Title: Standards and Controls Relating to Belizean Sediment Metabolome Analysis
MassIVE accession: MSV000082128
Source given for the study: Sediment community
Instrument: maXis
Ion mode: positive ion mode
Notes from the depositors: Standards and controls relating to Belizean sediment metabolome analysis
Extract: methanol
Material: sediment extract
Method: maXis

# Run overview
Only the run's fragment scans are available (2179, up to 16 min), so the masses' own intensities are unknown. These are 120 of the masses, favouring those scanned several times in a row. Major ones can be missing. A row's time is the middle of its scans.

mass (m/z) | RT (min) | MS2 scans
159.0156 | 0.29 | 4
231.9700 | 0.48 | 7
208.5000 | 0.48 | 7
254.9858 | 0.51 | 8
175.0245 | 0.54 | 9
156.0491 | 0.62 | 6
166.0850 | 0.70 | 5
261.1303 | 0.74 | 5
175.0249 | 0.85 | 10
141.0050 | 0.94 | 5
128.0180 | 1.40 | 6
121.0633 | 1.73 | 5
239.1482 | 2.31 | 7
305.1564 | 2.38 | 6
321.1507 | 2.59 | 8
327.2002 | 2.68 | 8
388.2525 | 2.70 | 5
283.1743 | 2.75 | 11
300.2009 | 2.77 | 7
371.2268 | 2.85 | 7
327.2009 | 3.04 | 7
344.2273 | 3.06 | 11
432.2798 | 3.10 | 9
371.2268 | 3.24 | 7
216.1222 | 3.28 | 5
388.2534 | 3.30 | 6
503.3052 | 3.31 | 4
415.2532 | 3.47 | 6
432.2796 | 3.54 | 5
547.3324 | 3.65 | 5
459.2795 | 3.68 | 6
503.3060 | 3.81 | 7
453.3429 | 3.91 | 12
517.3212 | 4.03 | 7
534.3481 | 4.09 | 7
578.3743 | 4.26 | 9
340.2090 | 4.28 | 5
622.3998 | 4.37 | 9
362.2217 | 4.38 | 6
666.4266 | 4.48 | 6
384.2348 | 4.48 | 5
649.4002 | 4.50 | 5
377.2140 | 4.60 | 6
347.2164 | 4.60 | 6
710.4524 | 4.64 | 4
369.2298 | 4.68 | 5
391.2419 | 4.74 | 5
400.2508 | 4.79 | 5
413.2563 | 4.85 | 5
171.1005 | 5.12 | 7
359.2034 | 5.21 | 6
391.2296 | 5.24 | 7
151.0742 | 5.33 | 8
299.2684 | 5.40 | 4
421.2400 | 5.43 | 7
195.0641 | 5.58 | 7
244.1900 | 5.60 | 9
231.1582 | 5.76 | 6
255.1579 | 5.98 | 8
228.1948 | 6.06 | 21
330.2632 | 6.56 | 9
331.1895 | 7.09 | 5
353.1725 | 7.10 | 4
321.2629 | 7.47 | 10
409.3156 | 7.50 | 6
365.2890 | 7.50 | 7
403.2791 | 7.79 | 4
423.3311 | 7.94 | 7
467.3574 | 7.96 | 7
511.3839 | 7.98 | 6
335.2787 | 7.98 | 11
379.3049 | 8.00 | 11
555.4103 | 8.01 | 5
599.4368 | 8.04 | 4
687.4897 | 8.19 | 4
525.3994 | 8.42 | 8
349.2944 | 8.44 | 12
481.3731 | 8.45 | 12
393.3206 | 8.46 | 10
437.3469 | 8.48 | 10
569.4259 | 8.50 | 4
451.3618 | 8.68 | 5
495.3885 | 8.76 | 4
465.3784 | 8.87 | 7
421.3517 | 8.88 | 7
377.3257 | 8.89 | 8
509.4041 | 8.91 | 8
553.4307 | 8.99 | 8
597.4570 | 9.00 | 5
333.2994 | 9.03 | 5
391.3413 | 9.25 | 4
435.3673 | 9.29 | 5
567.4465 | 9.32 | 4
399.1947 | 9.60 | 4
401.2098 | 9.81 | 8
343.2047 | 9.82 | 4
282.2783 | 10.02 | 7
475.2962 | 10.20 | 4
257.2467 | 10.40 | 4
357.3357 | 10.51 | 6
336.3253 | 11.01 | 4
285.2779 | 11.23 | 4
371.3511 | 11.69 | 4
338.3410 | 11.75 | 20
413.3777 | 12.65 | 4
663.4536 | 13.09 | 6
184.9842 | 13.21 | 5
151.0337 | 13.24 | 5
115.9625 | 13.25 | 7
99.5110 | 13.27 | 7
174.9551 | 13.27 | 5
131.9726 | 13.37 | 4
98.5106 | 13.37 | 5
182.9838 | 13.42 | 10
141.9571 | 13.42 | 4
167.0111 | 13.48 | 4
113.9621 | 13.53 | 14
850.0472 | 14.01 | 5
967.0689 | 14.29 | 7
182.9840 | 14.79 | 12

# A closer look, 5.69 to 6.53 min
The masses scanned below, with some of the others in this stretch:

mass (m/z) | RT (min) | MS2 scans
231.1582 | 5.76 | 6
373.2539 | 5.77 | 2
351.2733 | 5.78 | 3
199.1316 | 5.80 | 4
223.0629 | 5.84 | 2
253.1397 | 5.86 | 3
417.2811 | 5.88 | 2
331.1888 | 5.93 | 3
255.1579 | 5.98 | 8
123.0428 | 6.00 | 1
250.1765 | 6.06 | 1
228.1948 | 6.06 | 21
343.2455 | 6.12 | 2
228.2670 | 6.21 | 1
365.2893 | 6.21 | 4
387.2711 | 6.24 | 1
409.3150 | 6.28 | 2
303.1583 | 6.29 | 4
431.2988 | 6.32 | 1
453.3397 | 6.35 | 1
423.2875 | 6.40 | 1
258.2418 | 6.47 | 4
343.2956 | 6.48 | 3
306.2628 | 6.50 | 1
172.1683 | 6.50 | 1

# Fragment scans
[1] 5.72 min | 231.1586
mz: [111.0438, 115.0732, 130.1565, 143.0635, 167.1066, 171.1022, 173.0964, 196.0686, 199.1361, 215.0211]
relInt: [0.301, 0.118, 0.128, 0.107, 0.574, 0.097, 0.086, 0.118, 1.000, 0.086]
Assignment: Ion C12H23O4+, likely [M+H]+ of C12H22O4; structure open. Much of the strong signal is not assigned to this ion.

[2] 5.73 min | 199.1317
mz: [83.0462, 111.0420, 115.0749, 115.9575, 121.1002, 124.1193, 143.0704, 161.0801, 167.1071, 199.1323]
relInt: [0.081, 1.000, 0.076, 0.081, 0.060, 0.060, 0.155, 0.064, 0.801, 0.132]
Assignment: Tentative composition C11H19O3+. May be an in-source fragment.

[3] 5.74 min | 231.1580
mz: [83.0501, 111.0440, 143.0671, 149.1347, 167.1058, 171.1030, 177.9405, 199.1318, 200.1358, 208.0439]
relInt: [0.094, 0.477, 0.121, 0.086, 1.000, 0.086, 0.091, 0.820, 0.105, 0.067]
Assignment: Ion C12H23O4+, likely [M+H]+ of C12H22O4; structure open.
Annotated peaks:
- 199.1318 C11H19O3+
- 167.1058 C10H15O2+
- 111.0440 C6H7O2+

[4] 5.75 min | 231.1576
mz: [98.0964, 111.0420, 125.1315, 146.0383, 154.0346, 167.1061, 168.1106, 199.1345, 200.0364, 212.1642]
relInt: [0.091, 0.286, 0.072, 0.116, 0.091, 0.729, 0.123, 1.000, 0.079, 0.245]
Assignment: The ion is C12H23O4+. This scan alone may not settle the call.

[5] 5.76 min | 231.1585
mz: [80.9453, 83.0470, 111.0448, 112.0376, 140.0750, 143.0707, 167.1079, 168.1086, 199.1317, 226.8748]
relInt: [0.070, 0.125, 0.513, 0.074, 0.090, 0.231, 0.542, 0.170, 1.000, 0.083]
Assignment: The ion is C12H23O4+. This scan alone may not settle the call.

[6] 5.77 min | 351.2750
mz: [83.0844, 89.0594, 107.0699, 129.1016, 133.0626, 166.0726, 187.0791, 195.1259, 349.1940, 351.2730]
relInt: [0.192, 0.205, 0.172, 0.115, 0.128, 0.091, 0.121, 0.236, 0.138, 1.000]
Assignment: Small ions: 129.1016 C6H13N2O+, 107.0699 C4H11O3+, 89.0594 C4H9O2+, 83.0844 C6H11+. Possible markers: 89.0594 (polyethylene glycol unit). Formula: undetermined. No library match.

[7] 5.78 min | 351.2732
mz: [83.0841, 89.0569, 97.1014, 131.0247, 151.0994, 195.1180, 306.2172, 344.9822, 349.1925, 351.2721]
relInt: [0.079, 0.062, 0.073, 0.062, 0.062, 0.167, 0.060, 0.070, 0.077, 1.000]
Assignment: Tentative composition C18H39O6+. This scan alone may not settle the call.

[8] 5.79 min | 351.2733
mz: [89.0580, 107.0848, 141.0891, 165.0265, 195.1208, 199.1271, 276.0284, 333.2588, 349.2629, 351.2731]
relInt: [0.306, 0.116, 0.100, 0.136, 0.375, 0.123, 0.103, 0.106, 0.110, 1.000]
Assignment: Tentative composition C18H39O6+.

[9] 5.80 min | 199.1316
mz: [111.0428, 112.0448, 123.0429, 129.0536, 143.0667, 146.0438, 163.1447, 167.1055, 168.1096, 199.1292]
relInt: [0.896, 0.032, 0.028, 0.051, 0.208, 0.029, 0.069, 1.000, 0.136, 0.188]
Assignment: Tentative composition C11H19O3+. May be an in-source fragment.
Annotated peaks:
- 199.1292 C11H19O3+ precursor
- 167.1055 C10H15O2+
- 129.0536 C6H9O3+
- 111.0428 C6H7O2+

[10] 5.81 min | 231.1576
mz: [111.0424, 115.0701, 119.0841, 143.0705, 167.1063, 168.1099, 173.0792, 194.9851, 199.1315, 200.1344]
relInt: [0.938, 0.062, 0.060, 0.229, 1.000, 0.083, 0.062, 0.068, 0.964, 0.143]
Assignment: Ion C12H23O4+, likely [M+H]+ of C12H22O4; structure open.
Annotated peaks:
- 199.1315 C11H19O3+
- 173.0792 C8H13O4+
- 167.1063 C10H15O2+
- 119.0841 C9H11+
- 111.0424 C6H7O2+

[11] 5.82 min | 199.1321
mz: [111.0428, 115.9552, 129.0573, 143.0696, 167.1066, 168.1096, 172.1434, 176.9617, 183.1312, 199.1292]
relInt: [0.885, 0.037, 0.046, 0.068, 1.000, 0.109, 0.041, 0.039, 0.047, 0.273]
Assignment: Tentative composition C11H19O3+. May be an in-source fragment.

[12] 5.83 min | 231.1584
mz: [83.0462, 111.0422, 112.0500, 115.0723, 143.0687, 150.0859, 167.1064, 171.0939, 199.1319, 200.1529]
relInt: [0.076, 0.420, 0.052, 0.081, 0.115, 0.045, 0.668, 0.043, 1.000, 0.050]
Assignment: Ion C12H23O4+, likely [M+H]+ of C12H22O4; structure open. This scan alone may not settle the call.
Annotated peaks:
- 199.1319 C11H19O3+
- 167.1064 C10H15O2+
- 143.0687 C7H11O3+

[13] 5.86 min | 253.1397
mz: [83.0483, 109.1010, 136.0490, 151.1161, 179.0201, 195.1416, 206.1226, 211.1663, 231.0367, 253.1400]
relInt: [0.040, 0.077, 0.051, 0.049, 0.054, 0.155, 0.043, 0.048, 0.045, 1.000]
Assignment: Tentative composition C12H22NaO4+. Another ion of the same compound would help confirm this.

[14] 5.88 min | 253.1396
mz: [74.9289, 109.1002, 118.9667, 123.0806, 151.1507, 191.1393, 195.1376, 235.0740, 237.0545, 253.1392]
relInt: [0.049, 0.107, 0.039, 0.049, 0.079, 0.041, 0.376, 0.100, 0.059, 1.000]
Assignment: Tentative composition C12H22NaO4+. Another ion of the same compound would help confirm this.

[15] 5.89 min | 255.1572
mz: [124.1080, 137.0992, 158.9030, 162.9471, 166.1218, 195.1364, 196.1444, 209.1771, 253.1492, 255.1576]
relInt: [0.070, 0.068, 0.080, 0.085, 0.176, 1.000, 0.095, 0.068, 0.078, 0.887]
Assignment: Tentative composition C14H23O4+. This scan alone may not settle the call.
Annotated peaks:
- 255.1576 C14H23O4+ precursor
- 195.1364 C12H19O2+

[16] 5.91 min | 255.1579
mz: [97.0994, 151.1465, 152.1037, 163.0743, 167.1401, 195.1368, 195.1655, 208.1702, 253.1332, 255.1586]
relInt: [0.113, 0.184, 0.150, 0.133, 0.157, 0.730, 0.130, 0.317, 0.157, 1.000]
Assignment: Tentative composition C14H23O4+. This scan alone may not settle the call.

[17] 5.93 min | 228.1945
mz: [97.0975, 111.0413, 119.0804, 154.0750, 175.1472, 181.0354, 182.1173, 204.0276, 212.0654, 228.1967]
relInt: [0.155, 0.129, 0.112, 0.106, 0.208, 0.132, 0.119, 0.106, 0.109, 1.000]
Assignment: Formula: undetermined. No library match.

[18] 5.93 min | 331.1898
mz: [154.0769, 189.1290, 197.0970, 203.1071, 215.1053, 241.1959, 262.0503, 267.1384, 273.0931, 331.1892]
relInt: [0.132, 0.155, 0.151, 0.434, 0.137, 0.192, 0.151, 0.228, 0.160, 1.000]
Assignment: Tentative composition C20H27O4+.

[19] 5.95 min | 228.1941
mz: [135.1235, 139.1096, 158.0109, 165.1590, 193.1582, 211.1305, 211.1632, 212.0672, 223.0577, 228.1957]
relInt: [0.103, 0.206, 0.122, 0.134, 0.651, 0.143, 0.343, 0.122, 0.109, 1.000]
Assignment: The ion is C13H26NO2+. This scan alone may not settle the call.

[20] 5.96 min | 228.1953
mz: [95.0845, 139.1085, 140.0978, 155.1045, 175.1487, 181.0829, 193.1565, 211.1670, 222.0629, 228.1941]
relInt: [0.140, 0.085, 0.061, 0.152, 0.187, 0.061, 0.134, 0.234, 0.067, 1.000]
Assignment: The ion is C13H26NO2+.

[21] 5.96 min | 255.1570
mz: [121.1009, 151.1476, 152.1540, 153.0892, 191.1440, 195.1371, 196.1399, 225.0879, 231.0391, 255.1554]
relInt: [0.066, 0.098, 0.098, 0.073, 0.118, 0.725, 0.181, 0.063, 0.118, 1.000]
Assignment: Small ions: 151.1476 C11H19+, 121.1009 C9H13+. Formula: undetermined. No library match.

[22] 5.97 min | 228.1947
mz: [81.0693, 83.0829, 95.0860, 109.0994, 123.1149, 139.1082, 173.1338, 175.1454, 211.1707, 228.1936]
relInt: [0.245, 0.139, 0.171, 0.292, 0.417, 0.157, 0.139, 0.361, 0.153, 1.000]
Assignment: Tentative composition C13H26NO2+. Much of the strong signal is not assigned to this ion.

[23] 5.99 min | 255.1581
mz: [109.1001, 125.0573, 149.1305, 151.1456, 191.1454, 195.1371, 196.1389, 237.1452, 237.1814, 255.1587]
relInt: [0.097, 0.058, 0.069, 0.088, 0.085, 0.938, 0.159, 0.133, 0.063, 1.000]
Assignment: Tentative composition C14H23O4+.
Annotated peaks:
- 255.1587 C14H23O4+ precursor
- 195.1371 C12H19O2+
- 149.1305 C11H17+
- 109.1001 C8H13+

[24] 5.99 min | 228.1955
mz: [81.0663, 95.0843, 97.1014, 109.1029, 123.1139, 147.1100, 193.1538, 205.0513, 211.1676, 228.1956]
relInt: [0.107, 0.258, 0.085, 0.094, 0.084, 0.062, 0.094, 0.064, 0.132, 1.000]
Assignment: The ion is C13H26NO2+.

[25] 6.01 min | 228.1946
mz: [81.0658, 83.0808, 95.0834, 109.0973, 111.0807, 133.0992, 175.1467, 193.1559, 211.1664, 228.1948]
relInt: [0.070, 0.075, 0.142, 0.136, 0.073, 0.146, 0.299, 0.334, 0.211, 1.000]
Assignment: Neutral losses: NH3 to 211.1664, H2O + NH3 to 193.1559. Formula: undetermined. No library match.

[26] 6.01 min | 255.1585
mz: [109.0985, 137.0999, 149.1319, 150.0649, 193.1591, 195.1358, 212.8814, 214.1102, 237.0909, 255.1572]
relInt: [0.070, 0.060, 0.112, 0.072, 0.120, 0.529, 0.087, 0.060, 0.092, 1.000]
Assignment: Tentative composition C14H23O4+.

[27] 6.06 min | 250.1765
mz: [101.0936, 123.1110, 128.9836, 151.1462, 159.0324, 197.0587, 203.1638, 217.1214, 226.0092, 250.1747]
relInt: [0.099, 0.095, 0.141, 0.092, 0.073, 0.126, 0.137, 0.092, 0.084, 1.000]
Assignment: Tentative composition C13H25NNaO2+. Another ion of the same compound would help confirm this.

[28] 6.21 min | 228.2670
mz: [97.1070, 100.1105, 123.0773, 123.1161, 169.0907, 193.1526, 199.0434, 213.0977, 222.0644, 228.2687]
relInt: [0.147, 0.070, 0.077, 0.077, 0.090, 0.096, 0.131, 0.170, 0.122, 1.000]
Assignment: Formula: undetermined. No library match.

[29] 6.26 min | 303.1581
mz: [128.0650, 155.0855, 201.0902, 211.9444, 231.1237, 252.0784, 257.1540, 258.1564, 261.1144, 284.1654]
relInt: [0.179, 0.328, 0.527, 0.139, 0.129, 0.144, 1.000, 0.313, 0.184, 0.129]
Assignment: Tentative composition C18H23O4+.

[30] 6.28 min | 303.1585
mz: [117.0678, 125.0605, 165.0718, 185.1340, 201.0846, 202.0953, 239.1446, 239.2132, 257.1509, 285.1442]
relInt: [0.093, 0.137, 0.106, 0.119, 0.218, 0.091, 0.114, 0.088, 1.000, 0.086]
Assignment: The ion is C18H23O4+.
Annotated peaks:
- 257.1509 C17H21O2+

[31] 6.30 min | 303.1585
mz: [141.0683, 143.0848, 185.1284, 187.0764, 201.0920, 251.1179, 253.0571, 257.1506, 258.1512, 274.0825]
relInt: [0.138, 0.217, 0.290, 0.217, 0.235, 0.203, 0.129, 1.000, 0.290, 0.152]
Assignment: The ion is C18H23O4+.

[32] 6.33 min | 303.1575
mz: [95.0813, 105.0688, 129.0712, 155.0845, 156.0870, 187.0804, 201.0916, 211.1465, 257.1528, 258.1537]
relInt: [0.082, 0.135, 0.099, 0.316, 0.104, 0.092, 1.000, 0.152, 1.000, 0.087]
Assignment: The ion is C18H23O4+. This scan alone may not settle the call.
Annotated peaks:
- 257.1528 C17H21O2+
- 211.1465 C16H19+
- 155.0845 C12H11+
- 105.0688 C8H9+

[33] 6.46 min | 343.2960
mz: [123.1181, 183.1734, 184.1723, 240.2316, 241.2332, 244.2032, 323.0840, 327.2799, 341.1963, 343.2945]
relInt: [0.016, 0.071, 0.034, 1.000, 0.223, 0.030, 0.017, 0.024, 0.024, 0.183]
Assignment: The ion is C19H39N2O3+. This scan alone may not settle the call.

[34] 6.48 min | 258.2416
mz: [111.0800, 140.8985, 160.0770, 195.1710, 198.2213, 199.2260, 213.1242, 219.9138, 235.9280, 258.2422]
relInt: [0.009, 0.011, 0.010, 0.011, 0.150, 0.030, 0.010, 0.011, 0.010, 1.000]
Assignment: The ion is C15H32NO2+. This scan alone may not settle the call.

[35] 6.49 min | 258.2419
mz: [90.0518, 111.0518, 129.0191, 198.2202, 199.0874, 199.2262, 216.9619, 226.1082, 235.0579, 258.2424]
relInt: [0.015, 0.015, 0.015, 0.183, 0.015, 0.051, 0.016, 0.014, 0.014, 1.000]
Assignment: The ion is C15H32NO2+. This scan alone may not settle the call.
Annotated peaks:
- 258.2424 C15H32NO2+ precursor
- 198.2202 C13H28N+

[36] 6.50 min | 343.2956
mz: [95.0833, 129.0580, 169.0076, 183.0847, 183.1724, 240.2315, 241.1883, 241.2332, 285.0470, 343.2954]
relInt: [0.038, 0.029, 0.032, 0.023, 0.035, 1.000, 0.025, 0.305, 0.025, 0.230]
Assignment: The ion is C19H39N2O3+. Class: Carboxylic acids and derivatives. This scan alone may not settle the call.
Annotated peaks:
- 343.2954 C19H39N2O3+ precursor
- 240.2315 C15H30NO+

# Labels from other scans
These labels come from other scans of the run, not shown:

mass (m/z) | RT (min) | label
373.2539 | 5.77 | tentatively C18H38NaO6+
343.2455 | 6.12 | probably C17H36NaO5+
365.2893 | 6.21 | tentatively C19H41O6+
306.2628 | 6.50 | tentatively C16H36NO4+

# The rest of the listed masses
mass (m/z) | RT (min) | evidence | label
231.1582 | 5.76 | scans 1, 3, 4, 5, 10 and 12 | probably C12H22O4 [M+H]+ (the spectrum may be mixed)
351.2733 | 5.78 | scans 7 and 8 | tentatively C18H39O6+
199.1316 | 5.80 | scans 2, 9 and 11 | tentatively C11H19O3+
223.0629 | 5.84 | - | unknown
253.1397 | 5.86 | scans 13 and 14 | tentatively C12H22NaO4+
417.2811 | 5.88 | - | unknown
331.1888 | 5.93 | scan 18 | tentatively C20H27O4+
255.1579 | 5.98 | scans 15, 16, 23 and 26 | tentatively C14H23O4+
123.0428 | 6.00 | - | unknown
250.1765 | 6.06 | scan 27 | tentatively C13H25NNaO2+
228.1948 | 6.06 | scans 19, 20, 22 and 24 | probably C13H26NO2+
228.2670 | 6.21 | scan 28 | unknown
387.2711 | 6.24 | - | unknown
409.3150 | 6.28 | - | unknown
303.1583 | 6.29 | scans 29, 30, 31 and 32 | tentatively C18H23O4+
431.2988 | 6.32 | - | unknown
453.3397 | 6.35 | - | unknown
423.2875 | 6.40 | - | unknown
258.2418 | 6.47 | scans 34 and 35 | probably C15H32NO2+
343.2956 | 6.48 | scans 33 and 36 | probably C19H39N2O3+
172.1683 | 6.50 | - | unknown